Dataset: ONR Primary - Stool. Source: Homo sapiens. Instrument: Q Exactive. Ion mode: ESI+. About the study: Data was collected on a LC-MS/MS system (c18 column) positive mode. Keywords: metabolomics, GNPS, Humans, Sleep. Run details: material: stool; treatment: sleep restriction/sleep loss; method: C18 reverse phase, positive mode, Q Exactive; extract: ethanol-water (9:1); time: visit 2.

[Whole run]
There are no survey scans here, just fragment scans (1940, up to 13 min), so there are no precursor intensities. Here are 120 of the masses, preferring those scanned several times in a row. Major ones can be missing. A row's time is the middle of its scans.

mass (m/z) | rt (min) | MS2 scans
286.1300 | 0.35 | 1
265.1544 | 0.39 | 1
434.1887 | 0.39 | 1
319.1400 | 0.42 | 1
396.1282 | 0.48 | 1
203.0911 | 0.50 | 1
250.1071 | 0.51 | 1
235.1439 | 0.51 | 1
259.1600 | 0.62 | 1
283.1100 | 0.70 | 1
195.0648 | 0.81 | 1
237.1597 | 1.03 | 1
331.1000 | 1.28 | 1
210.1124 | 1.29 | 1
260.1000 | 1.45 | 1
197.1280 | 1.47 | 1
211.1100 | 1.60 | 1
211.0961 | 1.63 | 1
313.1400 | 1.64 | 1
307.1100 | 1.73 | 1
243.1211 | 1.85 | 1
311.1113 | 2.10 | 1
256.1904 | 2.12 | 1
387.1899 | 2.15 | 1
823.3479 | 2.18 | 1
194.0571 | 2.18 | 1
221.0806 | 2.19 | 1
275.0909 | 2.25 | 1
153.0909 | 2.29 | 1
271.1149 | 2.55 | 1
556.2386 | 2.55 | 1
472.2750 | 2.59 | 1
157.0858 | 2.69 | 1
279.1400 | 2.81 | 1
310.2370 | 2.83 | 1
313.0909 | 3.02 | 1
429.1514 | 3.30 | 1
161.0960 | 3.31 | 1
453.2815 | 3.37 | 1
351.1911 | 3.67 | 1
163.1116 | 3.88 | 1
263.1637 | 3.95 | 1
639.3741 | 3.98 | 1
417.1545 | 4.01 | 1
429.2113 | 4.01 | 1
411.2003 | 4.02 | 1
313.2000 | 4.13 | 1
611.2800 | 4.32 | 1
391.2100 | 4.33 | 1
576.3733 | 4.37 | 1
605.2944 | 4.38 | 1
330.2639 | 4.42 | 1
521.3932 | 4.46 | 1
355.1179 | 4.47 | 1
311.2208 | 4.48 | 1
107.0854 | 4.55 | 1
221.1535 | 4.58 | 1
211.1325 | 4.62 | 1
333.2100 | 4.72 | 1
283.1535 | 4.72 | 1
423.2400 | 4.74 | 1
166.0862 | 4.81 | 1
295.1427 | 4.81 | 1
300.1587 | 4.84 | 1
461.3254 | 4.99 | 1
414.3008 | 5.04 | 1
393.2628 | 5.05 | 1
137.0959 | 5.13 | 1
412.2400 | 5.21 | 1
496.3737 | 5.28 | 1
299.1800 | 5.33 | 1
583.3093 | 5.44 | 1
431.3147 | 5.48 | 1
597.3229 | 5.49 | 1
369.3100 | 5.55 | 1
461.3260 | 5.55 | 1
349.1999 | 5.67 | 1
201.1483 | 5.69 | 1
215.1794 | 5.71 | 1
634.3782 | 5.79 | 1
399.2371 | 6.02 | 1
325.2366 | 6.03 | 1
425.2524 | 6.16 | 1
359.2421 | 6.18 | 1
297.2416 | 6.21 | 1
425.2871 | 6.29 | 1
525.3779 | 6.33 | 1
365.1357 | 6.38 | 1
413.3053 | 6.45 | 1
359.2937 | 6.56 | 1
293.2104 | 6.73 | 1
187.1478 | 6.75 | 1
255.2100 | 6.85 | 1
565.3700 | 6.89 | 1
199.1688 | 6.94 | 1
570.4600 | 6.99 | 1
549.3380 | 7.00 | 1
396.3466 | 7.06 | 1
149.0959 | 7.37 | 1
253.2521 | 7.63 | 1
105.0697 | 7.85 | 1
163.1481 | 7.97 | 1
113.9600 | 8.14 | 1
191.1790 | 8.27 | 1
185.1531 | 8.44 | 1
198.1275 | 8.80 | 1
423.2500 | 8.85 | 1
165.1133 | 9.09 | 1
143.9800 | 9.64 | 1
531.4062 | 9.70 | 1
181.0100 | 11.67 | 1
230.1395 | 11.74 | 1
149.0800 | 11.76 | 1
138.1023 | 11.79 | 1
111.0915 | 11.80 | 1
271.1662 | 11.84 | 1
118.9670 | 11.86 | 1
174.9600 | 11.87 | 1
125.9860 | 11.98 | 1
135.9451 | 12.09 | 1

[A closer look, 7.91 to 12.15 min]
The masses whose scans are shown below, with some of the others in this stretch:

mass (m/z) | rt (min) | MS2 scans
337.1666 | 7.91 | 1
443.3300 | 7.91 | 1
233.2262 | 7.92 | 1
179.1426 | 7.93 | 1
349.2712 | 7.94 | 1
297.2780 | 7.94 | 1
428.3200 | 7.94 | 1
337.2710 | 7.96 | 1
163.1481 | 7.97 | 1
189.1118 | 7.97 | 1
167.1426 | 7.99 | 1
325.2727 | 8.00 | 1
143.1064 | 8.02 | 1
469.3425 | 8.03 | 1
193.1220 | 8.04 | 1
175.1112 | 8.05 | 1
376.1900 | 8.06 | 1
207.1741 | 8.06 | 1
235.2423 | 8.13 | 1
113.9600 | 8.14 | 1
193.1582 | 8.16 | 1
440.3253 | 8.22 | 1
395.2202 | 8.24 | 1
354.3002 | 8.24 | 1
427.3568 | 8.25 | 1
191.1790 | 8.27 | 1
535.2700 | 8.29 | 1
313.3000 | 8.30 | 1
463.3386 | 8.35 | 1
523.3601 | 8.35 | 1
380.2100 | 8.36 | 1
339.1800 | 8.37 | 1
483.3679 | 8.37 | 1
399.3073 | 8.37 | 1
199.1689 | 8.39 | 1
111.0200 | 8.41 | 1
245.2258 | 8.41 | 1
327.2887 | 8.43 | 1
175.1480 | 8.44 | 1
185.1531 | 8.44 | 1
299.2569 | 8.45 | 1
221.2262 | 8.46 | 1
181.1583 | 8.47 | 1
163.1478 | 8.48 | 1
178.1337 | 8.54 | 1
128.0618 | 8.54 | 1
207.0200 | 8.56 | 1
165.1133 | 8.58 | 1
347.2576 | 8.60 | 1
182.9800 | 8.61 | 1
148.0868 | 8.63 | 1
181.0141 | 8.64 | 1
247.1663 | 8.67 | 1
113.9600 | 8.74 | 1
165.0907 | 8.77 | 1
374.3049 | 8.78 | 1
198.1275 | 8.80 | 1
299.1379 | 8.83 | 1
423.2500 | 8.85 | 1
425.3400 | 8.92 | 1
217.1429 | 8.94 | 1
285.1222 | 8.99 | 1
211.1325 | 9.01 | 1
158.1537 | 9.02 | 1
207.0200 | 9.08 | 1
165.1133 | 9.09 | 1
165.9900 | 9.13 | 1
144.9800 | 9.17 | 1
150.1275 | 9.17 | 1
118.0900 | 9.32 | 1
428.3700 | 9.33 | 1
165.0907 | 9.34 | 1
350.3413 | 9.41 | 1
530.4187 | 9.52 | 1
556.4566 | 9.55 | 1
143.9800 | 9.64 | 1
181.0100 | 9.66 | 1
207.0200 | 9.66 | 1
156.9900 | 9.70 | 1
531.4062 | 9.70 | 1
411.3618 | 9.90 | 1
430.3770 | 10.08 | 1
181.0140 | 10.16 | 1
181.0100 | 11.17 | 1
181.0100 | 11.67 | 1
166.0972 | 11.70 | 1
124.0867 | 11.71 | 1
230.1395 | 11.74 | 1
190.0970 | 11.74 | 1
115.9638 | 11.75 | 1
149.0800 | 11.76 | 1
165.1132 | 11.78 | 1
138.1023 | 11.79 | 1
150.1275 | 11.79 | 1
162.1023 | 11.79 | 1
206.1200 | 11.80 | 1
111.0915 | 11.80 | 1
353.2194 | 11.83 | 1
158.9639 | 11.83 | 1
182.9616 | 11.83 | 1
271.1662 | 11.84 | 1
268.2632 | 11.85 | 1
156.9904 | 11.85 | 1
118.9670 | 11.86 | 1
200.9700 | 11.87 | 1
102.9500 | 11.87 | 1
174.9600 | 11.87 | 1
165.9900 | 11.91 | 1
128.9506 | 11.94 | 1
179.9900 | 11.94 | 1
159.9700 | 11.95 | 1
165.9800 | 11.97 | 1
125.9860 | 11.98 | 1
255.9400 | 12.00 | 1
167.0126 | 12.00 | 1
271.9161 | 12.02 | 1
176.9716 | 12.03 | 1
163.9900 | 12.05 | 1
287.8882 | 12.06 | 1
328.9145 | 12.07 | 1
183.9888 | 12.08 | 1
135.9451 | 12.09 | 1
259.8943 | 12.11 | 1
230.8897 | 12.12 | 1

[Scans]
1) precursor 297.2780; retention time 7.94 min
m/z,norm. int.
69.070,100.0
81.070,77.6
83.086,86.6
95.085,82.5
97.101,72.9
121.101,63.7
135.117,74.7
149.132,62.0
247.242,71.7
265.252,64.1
A weak lead: FA 18:1 methyl ester, C19H36O2, [M+H]+. Estimated probability 0.65.
Fragment ions:
  265.252 C18H33O+ loss of CH4O
  247.242 C18H31+
  149.132 C11H17+
  135.117 C10H15+
  97.101 C7H13+
  95.085 C7H11+
  83.086 C6H11+
  81.070 C6H9+
  69.070 C5H9+

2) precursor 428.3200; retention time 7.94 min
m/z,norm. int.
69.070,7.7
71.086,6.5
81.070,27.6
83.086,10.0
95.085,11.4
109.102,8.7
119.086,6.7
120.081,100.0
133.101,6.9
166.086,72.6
Low-mass fragments fit 133.101 C10H13+, 120.081 C8H10N+, 119.086 C9H11+, 109.102 C8H13+, 95.085 C7H11+, 83.086 C6H11+, 81.070 C6H9+, 71.086 C5H11+, 69.070 C5H9+. Often a marker: 120.081 (phenylalanine immonium); isomers are possible. Formula candidates: C24H46NO3S+, score 0.11.

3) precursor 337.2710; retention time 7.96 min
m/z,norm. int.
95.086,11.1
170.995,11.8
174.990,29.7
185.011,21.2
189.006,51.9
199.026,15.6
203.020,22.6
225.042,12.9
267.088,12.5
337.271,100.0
Low-mass fragments fit 95.086 C7H11+.

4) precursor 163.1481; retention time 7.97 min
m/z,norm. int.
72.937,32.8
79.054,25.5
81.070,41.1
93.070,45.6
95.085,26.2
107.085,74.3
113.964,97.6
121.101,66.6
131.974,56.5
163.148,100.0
The ion is C12H19+. Estimated probability 0.99.
Fragment ions:
  163.148 precursor
  107.085 C8H11+ loss of C4H8
  95.085 C7H11+ loss of C5H8
  93.070 C7H9+ loss of C5H10
  81.070 C6H9+ loss of C6H10
  79.054 C6H7+ loss of C6H12

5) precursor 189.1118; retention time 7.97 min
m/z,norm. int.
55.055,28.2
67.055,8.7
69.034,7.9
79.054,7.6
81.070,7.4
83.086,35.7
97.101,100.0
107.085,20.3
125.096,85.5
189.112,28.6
Likely formula C9H16O4 ([M+H]+, ion C9H17O4+). Estimated probability 0.98. Class: Fatty Acyls.
Fragment ions:
  189.112 precursor
  125.096 C8H13O+ loss of CH2O2 + H2O
  107.085 C8H11+
  97.101 C7H13+ loss of C2H4O4
  83.086 C6H11+
  81.070 C6H9+
  79.054 C6H7+
  69.034 C4H5O+
  67.055 C5H7+
  55.055 C4H7+
Possible structures for C9H16O4 [M+H]+ (probability):
  Azelaic acid, O=C(O)CCCCCCCC(=O)O (0.26)
  3-ethylheptanedioic acid, CCC(CCCC(=O)O)CC(=O)O (0.03)
  3,4-dimethylheptanedioic acid, CC(CCC(=O)O)C(C)CC(=O)O (0.03)
  other (0.68)

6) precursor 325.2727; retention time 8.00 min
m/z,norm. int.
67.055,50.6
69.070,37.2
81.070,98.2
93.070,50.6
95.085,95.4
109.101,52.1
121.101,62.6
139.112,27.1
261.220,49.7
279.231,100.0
Likely formula C20H36O3 ([M+H]+, ion C20H37O3+). Estimated probability 0.83. Class: Fatty Acyls.
Fragment ions:
  279.231 C18H31O2+ loss of C2H6O
  261.220 C18H29O+
  139.112 C9H15O+
  109.101 C8H13+
  95.085 C7H11+
  93.070 C7H9+
  81.070 C6H9+
  69.070 C5H9+
  67.055 C5H7+

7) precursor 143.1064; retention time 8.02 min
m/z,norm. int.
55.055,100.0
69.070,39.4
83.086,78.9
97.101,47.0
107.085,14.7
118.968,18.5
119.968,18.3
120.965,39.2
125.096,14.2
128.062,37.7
Likely formula C8H14O2 ([M+H]+, ion C8H15O2+). Estimated probability 0.90.
Fragment ions:
  125.096 C8H13O+ loss of H2O
  107.085 C8H11+ loss of 2 H2O
  97.101 C7H13+ loss of CH2O2
  83.086 C6H11+ loss of C2H4O2
  69.070 C5H9+ loss of C3H6O2
  55.055 C4H7+ loss of C4H8O2
Possible structures for C8H14O2 [M+H]+ (probability):
  CCCC1CCCC(=O)O1 (0.25)
  gamma-Octanolactone, CCCCC1CCC(=O)O1 (0.13)
  6,6-dimethyloxepan-2-one, CC1(C)CCCC(=O)OC1 (0.03)
  other (0.59)

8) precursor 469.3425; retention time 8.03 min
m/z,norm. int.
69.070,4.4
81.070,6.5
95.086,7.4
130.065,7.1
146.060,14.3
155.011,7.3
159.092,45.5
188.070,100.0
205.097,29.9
Likely formula C29H44N2O3 ([M+H]+, ion C29H45N2O3+). Estimated probability 0.97. Class: Carboxylic acids and derivatives.
Fragment ions:
  205.097 C11H13N2O2+
  188.070 C11H10NO2+
  159.092 C10H11N2+
  146.060 C9H8NO+
  130.065 C9H8N+
  95.086 C7H11+
  81.070 C6H9+
  69.070 C5H9+

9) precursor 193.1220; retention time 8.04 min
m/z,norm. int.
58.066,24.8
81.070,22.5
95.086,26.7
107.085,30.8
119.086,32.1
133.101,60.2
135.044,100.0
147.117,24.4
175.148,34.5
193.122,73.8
[M+H-H2O]+ of C12H18O3; a weak lead is Jasmonic acid, CCC=CCC1C(=O)CCC1CC(=O)O or something close to it. Estimated probability 0.63.
Fragment ions:
  193.122 precursor
  147.117 C11H15+ loss of CH2O2
  135.044 C8H7O2+ loss of C4H10
  133.101 C10H13+ loss of C2H4O2
  119.086 C9H11+ loss of C3H6O2
  107.085 C8H11+ loss of C4H6O2
  95.086 C7H11+ loss of C5H6O2
  81.070 C6H9+
Possible structures for C12H18O3 [M+H-H2O]+ (probability):
  Jasmonic acid, CCC=CCC1C(=O)CCC1CC(=O)O (0.13)
  other (0.87)

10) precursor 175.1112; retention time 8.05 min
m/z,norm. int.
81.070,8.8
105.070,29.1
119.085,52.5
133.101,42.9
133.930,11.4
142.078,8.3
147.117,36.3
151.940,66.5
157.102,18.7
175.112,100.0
Best ion formula, uncertain: C12H15O+. A better scan would help confirm this. Estimated probability 0.78.
Fragment ions:
  175.112 precursor
  157.102 C12H13+ loss of H2O
  147.117 C11H15+ loss of CO
  142.078 C11H10+•
  133.101 C10H13+ loss of C2H2O
  119.085 C9H11+ loss of C3H4O
  105.070 C8H9+ loss of C4H6O
  81.070 C6H9+ loss of C6H6O

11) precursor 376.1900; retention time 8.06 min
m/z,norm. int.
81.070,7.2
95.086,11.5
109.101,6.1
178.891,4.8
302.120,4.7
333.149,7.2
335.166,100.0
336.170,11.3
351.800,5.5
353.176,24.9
Low-mass fragments fit 109.101 C8H13+, 95.086 C7H11+, 81.070 C6H9+.

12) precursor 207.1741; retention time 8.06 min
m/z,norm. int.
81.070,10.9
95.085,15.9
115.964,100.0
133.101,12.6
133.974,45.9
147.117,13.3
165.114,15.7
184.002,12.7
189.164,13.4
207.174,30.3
Likely formula C14H22O ([M+H]+, ion C14H23O+). Much of the strong signal is not assigned to this ion.

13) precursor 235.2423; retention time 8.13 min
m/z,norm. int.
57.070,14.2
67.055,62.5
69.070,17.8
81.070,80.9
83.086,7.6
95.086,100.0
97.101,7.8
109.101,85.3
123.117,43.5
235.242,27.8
The ion is C17H31+. Estimated probability 1.00.
Fragment ions:
  235.242 precursor
  123.117 C9H15+
  109.101 C8H13+
  97.101 C7H13+
  95.086 C7H11+
  83.086 C6H11+
  81.070 C6H9+
  69.070 C5H9+
  67.055 C5H7+
  57.070 C4H9+
Possible structures (probability):
  heptadeca-8,10-dien-7-ol, CCCCCCC=CC=CC(O)CCCCCC as [M+H-H2O]+ (0.14)
  heptadeca-9,11-dien-8-ol, CCCCCC=CC=CC(O)CCCCCCC as [M+H-H2O]+ (0.14)
  heptadeca-7,9-dien-6-ol, CCCCCCCC=CC=CC(O)CCCCC as [M+H-H2O]+ (0.13)
  3Z,6Z,9Z-Heptadecatriene, CCC=CCC=CCC=CCCCCCCC as [M+H]+ (0.08)
  other (0.51)

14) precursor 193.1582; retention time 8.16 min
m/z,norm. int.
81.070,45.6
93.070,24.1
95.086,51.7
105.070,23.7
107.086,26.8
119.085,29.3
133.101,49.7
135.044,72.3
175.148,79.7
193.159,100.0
Likely formula C13H20O ([M+H]+, ion C13H21O+). Estimated probability 0.80.
Fragment ions:
  193.159 precursor
  175.148 C13H19+ loss of H2O
  133.101 C10H13+ loss of C3H8O
  119.085 C9H11+ loss of C4H10O
  107.086 C8H11+ loss of C5H10O
  105.070 C8H9+ loss of C5H12O
  95.086 C7H11+ loss of C6H10O
  93.070 C7H9+
  81.070 C6H9+

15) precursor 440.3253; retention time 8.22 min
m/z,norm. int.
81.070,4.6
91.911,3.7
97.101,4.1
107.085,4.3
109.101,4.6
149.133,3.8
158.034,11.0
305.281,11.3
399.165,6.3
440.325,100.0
Low-mass fragments fit 149.133 C11H17+, 109.101 C8H13+, 107.085 C8H11+, 97.101 C7H13+, 81.070 C6H9+.

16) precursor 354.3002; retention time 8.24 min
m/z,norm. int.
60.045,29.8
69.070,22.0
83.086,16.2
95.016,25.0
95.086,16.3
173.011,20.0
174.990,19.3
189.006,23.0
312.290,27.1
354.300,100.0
Best ion formula, uncertain: C21H40NO3+. This ion alone may not settle the call. Estimated probability 0.86.
Fragment ions:
  354.300 precursor
  312.290 C19H38NO2+ loss of C2H2O
  95.086 C7H11+
  83.086 C6H11+
  69.070 C5H9+
  60.045 C2H6NO+

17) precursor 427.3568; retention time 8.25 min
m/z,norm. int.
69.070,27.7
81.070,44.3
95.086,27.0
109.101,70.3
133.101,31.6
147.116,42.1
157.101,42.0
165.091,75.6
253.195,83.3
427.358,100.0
The ion is C29H47O2+. Estimated probability 1.00.
Fragment ions:
  427.358 precursor
  253.195 C19H25+
  165.091 C10H13O2+
  157.101 C12H13+
  147.116 C11H15+
  133.101 C10H13+
  109.101 C8H13+
  95.086 C7H11+
  81.070 C6H9+
  69.070 C5H9+

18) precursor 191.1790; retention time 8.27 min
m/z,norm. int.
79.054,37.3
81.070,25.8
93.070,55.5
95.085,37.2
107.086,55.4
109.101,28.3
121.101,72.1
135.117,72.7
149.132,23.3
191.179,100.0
The ion is C14H23+. Estimated probability 1.00.
Fragment ions:
  191.179 precursor
  149.132 C11H17+ loss of C3H6
  135.117 C10H15+ loss of C4H8
  109.101 C8H13+ loss of C6H10
  107.086 C8H11+ loss of C6H12
  95.085 C7H11+ loss of C7H12
  93.070 C7H9+ loss of C7H14
  81.070 C6H9+
  79.054 C6H7+

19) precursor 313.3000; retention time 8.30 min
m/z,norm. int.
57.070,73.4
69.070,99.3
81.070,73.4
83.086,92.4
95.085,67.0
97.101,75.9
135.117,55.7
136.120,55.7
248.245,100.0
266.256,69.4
Low-mass fragments fit 97.101 C7H13+, 95.085 C7H11+, 83.086 C6H11+, 81.070 C6H9+, 69.070 C5H9+, 57.070 C4H9+.

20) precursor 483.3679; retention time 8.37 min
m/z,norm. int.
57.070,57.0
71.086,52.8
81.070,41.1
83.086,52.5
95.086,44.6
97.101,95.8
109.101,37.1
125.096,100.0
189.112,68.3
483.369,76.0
Formula candidates: C28H51O6+, score 0.89. The first would be C28H50O6 as [M+H]+. Assuming C28H51O6+: assigned ions: 189.112 C9H17O4+, 125.096 C8H13O+, 109.101 C8H13+, 97.101 C7H13+, 95.086 C7H11+, 83.086 C6H11+, 81.070 C6H9+, 71.086 C5H11+, 57.070 C4H9+.

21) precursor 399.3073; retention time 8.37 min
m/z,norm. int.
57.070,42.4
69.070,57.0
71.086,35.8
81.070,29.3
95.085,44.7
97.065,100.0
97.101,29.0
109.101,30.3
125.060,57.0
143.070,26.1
Best ion formula, uncertain: C23H43O5+. Estimated probability 0.74.
Fragment ions:
  143.070 C7H11O3+
  125.060 C7H9O2+
  109.101 C8H13+
  97.101 C7H13+
  97.065 C6H9O+
  95.085 C7H11+
  81.070 C6H9+
  71.086 C5H11+
  69.070 C5H9+
  57.070 C4H9+

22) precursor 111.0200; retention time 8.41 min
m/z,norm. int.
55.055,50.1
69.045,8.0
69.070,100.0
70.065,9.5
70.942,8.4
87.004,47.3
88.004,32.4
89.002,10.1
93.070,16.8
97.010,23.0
No annotation.

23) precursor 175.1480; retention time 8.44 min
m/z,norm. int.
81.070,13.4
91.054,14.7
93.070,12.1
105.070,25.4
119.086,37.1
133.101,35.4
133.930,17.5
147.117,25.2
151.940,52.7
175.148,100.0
The ion is C13H19+. Estimated probability 1.00.
Fragment ions:
  175.148 precursor
  147.117 C11H15+ loss of C2H4
  133.101 C10H13+ loss of C3H6
  119.086 C9H11+ loss of C4H8
  105.070 C8H9+ loss of C5H10
  93.070 C7H9+ loss of C6H10
  91.054 C7H7+ loss of C6H12
  81.070 C6H9+ loss of C7H10

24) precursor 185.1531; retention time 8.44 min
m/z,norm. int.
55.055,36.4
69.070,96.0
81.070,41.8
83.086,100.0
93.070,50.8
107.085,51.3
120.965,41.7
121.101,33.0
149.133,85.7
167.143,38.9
[M+H]+ of C11H20O2; probably delta-Undecalactone, CCCCCCC1CCCC(=O)O1 or a near isomer. Estimated probability 0.79.
Fragment ions:
  167.143 C11H19O+ loss of H2O
  149.133 C11H17+ loss of 2 H2O
  107.085 C8H11+
  93.070 C7H9+
  83.086 C6H11+
  81.070 C6H9+
  69.070 C5H9+
  55.055 C4H7+
Possible structures (probability):
  delta-Undecalactone, CCCCCCC1CCCC(=O)O1 as [M+H]+ (0.31)
  11-hydroxyundecanoic acid, O=C(O)CCCCCCCCCCO as [M+H-H2O]+ (0.06)
  CCCCCCC1(C)CCC(=O)O1 as [M+H]+ (0.04)
  other (0.59)

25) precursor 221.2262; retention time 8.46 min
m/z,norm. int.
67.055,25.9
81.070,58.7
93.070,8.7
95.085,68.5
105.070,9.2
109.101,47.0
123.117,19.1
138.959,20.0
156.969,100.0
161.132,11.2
The ion is C16H29+. Estimated probability 0.99.
Fragment ions:
  123.117 C9H15+ loss of C7H14
  109.101 C8H13+
  95.085 C7H11+
  93.070 C7H9+
  81.070 C6H9+
  67.055 C5H7+

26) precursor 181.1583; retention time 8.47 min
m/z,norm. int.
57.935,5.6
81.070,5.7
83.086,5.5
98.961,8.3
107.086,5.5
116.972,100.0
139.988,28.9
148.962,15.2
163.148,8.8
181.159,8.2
The ion is C12H21O+. A better scan would help confirm this. Much of the strong signal is not assigned to this ion.

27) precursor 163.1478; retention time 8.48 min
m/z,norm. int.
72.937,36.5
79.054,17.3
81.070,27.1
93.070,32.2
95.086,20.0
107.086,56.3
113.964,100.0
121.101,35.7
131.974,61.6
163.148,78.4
The ion is C12H19+. This ion alone may not settle the call.

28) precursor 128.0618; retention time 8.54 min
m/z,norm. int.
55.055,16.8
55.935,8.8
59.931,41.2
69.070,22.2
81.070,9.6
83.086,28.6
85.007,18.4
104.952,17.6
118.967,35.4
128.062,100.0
Unassigned.

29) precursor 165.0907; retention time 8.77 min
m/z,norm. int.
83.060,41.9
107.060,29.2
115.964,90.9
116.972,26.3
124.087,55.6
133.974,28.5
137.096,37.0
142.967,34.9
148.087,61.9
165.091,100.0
Likely formula C10H12O2 ([M+H]+, ion C10H13O2+).

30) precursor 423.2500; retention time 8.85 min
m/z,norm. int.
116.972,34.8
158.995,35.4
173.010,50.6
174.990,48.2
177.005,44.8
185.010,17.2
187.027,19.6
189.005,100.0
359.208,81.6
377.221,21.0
Unknown.

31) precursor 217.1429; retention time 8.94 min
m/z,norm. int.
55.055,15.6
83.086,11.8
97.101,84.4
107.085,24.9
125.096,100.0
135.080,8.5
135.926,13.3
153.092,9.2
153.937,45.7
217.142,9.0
Likely formula C11H20O4 ([M+H]+, ion C11H21O4+). Estimated probability 0.87.
Fragment ions:
  217.142 precursor
  153.092 C9H13O2+
  135.080 C9H11O+
  125.096 C8H13O+ loss of C3H8O3
  107.085 C8H11+
  97.101 C7H13+
  83.086 C6H11+
  55.055 C4H7+
Possible structures for C11H20O4 [M+H]+ (probability):
  Dimethyl azelate, COC(=O)CCCCCCCC(=O)OC (0.36)
  azelaic acid monoethyl ester, CCOC(=O)CCCCCCCC(=O)O (0.11)
  other (0.53)

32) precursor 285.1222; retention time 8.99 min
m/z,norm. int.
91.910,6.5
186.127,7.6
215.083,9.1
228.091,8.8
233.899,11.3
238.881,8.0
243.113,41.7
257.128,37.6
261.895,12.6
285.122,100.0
Precursor loses CO to 257.128, C2H2O to 243.113.

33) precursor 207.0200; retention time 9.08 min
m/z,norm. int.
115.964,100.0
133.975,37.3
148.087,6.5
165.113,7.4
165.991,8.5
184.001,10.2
Not annotated.

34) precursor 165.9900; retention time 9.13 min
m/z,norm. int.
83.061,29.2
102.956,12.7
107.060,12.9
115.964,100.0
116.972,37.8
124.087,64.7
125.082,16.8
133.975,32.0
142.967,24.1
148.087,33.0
Reads as inorganic or metal-containing ion. Estimated probability 0.80.

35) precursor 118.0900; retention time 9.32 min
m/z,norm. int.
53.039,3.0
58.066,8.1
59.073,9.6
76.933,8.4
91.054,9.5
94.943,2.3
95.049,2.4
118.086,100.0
No annotation.

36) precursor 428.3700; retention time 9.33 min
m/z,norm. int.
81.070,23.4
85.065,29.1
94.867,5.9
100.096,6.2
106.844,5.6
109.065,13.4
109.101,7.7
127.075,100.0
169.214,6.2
Low-mass fragments fit 127.075 C7H11O2+, 109.101 C8H13+, 109.065 C7H9O+, 85.065 C5H9O+, 81.070 C6H9+.

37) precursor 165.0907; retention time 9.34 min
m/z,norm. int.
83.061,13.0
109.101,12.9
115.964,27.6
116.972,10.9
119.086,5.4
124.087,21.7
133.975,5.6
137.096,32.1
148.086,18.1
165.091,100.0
Likely formula C10H12O2 ([M+H]+, ion C10H13O2+).

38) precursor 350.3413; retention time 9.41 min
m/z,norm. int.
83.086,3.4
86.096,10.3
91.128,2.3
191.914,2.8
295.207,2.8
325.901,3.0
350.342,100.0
A weak lead: FA 18:1 amide of piperidine, C23H43NO, [M+H]+. Estimated probability 0.57.
Fragment ions:
  350.342 precursor
  86.096 C5H12N+
  83.086 C6H11+

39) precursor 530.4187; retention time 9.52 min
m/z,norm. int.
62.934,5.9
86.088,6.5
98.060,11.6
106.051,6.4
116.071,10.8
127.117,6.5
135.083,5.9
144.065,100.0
Low-mass fragments fit 144.065 C6H10NO3+, 116.071 C5H10NO2+, 98.060 C5H8NO+. Formula candidates: C33H56NO4+, score 0.42.

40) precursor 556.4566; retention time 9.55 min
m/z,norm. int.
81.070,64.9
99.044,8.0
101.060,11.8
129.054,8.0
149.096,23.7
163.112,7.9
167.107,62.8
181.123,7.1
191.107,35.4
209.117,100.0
Likely formula C32H58O6 ([M+NH4]+, ion C32H62NO6+). Estimated probability 0.78.
Fragment ions:
  209.117 C12H17O3+
  191.107 C12H15O2+
  181.123 C11H17O2+
  167.107 C10H15O2+
  163.112 C11H15O+
  149.096 C10H13O+
  129.054 C6H9O3+
  101.060 C5H9O2+
  99.044 C5H7O2+
  81.070 C6H9+

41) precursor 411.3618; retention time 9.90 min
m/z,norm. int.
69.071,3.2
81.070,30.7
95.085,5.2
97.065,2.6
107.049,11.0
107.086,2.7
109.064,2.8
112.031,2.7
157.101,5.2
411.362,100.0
[M+H]+ of C29H46O; a weak lead is Stigmasta-3,5-dien-7-one, CCC(CCC(C)C1CCC2C3C(=O)C=C4C=CCCC4(C)C3CCC12C)C(C)C or something close to it. Estimated probability 0.51. Class: Steroids and steroid derivatives.
Fragment ions:
  411.362 precursor
  157.101 C12H13+
  109.064 C7H9O+
  107.086 C8H11+
  107.049 C7H7O+
  97.065 C6H9O+
  95.085 C7H11+
  81.070 C6H9+
  69.071 C5H9+
Possible structures for C29H46O [M+H]+ (probability):
  Stigmasta-3,5-dien-7-one, CCC(CCC(C)C1CCC2C3C(=O)C=C4C=CCCC4(C)C3CCC12C)C(C)C (0.31)
  Stigmasta-4,6-dien-3-one, CCC(CCC(C)C1CCC2C3C=CC4=CC(=O)CCC4(C)C3CCC12C)C(C)C (0.06)
  CCC(CCC(C)C1CCC2C3CC(=O)C4=CC=CCC4(C)C3CCC12C)C(C)C (0.05)
  other (0.58)

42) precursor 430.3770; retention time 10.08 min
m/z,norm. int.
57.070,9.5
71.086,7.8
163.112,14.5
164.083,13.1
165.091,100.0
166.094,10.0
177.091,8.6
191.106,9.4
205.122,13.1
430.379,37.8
Best ion formula, uncertain: C29H49O2+. The selected precursor is its M+1 isotope peak. Estimated probability 0.54.

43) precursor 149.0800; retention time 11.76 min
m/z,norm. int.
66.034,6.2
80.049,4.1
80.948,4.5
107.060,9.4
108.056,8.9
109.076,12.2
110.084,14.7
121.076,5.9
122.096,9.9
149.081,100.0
Low-mass fragments fit 80.049 C5H6N+, 66.034 C4H4N+.

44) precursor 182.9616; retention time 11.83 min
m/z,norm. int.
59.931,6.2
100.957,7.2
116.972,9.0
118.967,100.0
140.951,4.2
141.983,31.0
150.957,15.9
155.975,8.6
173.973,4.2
Reads as inorganic or metal-containing ion. Estimated probability 0.80.

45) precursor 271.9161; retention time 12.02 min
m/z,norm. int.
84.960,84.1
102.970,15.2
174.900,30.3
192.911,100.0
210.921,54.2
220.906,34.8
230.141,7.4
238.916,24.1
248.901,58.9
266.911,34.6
Reads as inorganic or metal-containing ion. Estimated probability 0.80.

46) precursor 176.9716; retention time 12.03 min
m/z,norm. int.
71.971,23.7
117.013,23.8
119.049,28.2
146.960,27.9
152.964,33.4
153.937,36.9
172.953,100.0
Reads as inorganic or metal-containing ion. Estimated probability 0.80.

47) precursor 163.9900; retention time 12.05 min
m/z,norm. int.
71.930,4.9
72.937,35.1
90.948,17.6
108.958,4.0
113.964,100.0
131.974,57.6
Reads as inorganic or metal-containing ion. Estimated probability 0.80.

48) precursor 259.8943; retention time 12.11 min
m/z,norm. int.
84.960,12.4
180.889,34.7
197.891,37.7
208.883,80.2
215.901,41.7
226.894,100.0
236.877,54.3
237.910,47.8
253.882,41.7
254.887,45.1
Reads as inorganic or metal-containing ion. Estimated probability 0.80.

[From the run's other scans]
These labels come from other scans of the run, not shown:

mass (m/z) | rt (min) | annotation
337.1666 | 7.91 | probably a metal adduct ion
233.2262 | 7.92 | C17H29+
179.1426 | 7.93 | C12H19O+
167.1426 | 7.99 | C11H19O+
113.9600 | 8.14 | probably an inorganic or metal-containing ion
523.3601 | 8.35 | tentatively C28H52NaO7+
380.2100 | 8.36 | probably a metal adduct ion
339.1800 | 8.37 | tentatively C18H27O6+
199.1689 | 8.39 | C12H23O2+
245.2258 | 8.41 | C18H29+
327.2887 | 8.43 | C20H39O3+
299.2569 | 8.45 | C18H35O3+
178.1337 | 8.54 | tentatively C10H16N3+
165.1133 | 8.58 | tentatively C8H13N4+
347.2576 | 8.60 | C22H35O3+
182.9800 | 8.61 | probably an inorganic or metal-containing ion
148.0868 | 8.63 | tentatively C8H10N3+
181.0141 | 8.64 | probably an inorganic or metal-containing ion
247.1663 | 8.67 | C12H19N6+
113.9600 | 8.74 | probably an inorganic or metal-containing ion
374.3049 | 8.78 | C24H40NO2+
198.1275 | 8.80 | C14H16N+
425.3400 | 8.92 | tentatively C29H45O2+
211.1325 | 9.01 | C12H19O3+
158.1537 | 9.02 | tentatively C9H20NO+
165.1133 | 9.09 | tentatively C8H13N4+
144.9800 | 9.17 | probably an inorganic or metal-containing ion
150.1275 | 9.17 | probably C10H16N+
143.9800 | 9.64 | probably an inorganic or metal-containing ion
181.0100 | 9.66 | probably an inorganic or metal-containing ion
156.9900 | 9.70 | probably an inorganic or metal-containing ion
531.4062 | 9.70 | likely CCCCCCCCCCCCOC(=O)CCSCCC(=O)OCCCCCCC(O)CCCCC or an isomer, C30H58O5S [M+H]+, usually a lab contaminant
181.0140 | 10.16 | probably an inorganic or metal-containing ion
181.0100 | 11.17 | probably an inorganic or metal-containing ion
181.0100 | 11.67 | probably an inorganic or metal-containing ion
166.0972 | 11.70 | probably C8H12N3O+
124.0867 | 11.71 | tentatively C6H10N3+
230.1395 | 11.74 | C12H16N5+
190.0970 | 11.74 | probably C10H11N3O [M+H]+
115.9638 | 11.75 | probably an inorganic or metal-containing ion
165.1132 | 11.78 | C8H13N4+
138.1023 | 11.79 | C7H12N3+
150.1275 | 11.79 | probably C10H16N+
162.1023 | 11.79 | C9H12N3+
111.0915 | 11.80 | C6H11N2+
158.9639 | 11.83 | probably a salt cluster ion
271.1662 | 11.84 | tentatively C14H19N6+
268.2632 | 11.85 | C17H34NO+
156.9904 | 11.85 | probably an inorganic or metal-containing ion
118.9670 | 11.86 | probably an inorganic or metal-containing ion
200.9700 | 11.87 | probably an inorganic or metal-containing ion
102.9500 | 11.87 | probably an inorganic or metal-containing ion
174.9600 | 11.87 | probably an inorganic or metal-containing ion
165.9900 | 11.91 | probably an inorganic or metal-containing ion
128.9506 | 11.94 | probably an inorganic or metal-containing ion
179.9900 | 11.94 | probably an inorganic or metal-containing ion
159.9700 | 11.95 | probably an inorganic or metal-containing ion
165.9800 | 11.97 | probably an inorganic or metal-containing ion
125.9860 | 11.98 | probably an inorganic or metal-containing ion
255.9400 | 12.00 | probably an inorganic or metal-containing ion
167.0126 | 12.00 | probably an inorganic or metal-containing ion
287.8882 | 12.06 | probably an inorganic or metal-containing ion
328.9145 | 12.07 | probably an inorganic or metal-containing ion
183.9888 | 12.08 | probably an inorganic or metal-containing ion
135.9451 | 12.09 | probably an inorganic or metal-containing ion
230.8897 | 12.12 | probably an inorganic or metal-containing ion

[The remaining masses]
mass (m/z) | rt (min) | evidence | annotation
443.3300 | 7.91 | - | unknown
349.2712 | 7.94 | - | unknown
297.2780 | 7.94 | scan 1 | tentatively FA 18:1 methyl ester, C19H36O2 [M+H]+
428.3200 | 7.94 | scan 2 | unknown
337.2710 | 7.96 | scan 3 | unknown
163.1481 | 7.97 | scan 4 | C12H19+
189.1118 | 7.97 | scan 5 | probably C9H16O4 [M+H]+
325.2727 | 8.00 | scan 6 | probably C20H36O3 [M+H]+
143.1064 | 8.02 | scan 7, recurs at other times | probably C8H14O2 [M+H]+ (perhaps background, or a peak's tail)
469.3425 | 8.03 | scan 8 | probably C29H44N2O3 [M+H]+
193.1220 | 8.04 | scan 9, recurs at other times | tentatively Jasmonic acid or an isomer, C12H18O3 [M+H-H2O]+ (perhaps background, or a peak's tail)
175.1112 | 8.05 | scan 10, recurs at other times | tentatively C12H15O+ (perhaps background, or a peak's tail)
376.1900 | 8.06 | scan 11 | unknown
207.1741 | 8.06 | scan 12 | probably C14H22O [M+H]+ (the spectrum may be mixed)
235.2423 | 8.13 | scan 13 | C17H31+
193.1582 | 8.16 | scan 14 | probably C13H20O [M+H]+
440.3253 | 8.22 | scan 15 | unknown
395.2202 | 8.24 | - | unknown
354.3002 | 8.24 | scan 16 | tentatively C21H40NO3+
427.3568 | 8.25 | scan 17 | C29H47O2+
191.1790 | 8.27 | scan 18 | C14H23+
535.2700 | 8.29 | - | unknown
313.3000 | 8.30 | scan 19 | unknown
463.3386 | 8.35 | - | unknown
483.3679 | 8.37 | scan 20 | unknown
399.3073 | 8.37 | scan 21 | tentatively C23H43O5+
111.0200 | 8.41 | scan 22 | unknown
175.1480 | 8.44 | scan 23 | C13H19+
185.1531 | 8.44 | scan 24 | likely delta-Undecalactone or an isomer, C11H20O2 [M+H]+
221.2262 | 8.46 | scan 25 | C16H29+
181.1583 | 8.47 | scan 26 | probably C12H21O+ (the spectrum may be mixed)
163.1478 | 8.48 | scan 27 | probably C12H19+
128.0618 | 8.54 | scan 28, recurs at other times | unknown (perhaps background, or a peak's tail)
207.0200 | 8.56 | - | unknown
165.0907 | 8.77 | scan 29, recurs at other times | probably C10H12O2 [M+H]+ (perhaps background, or a peak's tail)
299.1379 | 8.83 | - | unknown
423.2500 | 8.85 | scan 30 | unknown
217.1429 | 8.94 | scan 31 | probably C11H20O4 [M+H]+
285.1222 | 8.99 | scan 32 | unknown
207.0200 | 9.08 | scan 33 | unknown
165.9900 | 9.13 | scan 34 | probably an inorganic or metal-containing ion
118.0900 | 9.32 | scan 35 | unknown
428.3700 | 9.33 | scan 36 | unknown
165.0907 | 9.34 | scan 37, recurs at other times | probably C10H12O2 [M+H]+ (perhaps background, or a peak's tail)
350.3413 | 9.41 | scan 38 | tentatively FA 18:1 amide of piperidine, C23H43NO [M+H]+
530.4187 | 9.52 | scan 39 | unknown
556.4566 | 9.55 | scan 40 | probably C32H58O6 [M+NH4]+
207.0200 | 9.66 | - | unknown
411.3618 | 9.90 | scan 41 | tentatively Stigmasta-3,5-dien-7-one or an isomer, C29H46O [M+H]+
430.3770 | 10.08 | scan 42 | perhaps an isotope peak of C29H49O2+
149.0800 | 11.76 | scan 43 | unknown
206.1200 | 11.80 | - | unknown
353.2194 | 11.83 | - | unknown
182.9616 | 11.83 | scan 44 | probably an inorganic or metal-containing ion
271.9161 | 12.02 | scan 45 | probably an inorganic or metal-containing ion
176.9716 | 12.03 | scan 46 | probably an inorganic or metal-containing ion
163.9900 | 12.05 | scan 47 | probably an inorganic or metal-containing ion
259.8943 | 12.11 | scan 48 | probably an inorganic or metal-containing ion